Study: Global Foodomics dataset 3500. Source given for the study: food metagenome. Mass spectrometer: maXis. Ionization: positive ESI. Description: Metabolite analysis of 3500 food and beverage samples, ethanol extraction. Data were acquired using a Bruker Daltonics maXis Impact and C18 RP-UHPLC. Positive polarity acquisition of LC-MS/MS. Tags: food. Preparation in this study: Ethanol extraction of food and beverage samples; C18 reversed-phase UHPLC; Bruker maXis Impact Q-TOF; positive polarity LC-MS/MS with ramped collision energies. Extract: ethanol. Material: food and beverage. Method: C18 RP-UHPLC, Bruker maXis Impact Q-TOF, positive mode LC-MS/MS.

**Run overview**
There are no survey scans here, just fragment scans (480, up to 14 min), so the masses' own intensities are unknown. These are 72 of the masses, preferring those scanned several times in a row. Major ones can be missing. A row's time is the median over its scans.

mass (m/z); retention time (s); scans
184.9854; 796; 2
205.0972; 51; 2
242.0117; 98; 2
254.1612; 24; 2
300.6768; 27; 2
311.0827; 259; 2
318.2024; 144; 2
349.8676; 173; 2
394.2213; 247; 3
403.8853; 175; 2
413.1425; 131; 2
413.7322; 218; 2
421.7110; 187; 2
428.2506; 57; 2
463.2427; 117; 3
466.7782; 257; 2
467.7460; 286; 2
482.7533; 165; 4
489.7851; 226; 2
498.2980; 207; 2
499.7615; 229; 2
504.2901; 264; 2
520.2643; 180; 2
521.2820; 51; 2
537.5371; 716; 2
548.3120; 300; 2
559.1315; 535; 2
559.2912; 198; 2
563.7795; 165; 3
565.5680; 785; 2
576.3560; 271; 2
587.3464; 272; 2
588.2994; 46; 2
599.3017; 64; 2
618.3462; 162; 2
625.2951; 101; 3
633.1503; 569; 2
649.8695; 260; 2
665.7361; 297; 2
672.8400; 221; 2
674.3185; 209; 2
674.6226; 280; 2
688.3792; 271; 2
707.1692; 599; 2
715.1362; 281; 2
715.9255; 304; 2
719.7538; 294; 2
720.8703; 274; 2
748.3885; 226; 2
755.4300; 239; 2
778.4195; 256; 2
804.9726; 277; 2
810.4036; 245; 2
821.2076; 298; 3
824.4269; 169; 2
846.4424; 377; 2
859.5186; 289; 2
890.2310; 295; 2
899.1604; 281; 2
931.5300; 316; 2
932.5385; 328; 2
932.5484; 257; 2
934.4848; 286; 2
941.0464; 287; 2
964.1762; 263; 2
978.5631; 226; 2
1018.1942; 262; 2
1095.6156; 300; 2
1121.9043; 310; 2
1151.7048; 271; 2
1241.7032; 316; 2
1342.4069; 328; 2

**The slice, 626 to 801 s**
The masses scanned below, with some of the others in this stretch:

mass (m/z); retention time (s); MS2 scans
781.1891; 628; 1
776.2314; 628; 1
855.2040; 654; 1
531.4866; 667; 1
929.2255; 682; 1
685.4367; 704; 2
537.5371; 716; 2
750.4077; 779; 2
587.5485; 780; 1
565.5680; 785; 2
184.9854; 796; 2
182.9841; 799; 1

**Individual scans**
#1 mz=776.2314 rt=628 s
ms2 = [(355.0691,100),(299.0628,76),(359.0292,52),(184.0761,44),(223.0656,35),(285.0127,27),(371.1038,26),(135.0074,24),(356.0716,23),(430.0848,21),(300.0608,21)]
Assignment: Reads as siloxane background ion.

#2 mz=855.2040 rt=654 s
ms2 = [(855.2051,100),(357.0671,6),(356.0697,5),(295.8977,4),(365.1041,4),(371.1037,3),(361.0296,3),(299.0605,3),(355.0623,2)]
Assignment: Reads as siloxane background ion. This scan alone may not settle the call.

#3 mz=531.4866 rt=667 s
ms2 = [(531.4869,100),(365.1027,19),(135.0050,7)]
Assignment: The ion is C32H64N2NaO2+. Another ion of the same compound would help confirm this.

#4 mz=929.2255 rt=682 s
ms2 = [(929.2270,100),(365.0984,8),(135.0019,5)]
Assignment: Reads as siloxane background ion. This scan alone may not settle the call.

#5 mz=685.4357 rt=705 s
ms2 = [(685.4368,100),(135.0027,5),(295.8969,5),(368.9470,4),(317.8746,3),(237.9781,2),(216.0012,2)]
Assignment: Tentative composition C42H63NaO4P+. Another ion of the same compound would help confirm this.

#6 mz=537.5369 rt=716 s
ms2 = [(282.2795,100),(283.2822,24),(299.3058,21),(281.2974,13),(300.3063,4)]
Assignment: [M+H]+ of C34H68N2O2; a weak lead is N-[2-(hexadecanoylamino)ethyl]hexadecanamide, CCCCCCCCCCCCCCCC(=O)NCCNC(=O)CCCCCCCCCCCCCCC or something close to it. Likely class: Fatty Acyls. This scan alone may not settle the call.
Annotated peaks:
  282.2795: C18H36NO+
  299.3058: C18H39N2O+

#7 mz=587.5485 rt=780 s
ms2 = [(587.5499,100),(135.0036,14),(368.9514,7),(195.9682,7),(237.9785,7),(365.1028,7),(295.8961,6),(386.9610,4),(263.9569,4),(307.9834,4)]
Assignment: Reads as inorganic or metal-containing ion. This scan alone may not settle the call.

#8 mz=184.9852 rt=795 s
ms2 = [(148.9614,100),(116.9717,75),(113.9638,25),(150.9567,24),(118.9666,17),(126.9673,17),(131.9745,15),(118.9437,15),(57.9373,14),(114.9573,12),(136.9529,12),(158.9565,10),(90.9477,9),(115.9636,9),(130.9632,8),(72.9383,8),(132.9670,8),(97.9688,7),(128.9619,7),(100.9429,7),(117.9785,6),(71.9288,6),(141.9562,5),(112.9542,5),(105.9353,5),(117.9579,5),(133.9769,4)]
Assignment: Reads as inorganic or metal-containing ion.

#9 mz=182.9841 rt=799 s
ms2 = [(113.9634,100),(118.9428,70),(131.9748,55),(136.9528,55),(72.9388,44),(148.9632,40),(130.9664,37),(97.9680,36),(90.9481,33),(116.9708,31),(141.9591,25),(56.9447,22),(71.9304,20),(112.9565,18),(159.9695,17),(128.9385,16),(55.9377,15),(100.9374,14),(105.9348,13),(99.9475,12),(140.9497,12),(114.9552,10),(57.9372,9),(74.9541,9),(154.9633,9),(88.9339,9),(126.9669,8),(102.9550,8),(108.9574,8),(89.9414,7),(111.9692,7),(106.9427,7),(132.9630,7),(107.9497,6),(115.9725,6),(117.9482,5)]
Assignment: Reads as inorganic or metal-containing ion.

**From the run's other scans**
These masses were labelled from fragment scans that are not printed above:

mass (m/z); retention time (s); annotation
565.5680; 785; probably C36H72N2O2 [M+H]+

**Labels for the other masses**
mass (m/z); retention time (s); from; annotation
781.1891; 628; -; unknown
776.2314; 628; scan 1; probably a siloxane background ion
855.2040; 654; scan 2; probably a siloxane background ion
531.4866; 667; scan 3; probably C32H64N2NaO2+
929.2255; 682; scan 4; probably a siloxane background ion
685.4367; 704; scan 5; tentatively C42H63NaO4P+
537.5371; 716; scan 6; tentatively N-[2-(hexadecanoylamino)ethyl]hexadecanamide or an isomer, C34H68N2O2 [M+H]+, usually a lab contaminant
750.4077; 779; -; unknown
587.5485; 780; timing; probably [M+Na]+ of the molecule that gives 565.5680 (C36H72N2O2)
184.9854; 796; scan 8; probably an inorganic or metal-containing ion
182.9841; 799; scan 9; probably an inorganic or metal-containing ion

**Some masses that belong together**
- At 785 s, 2 masses probably come from one molecule, C36H72N2O2: 565.5680 [M+H]+ and 587.5485 [M+Na]+.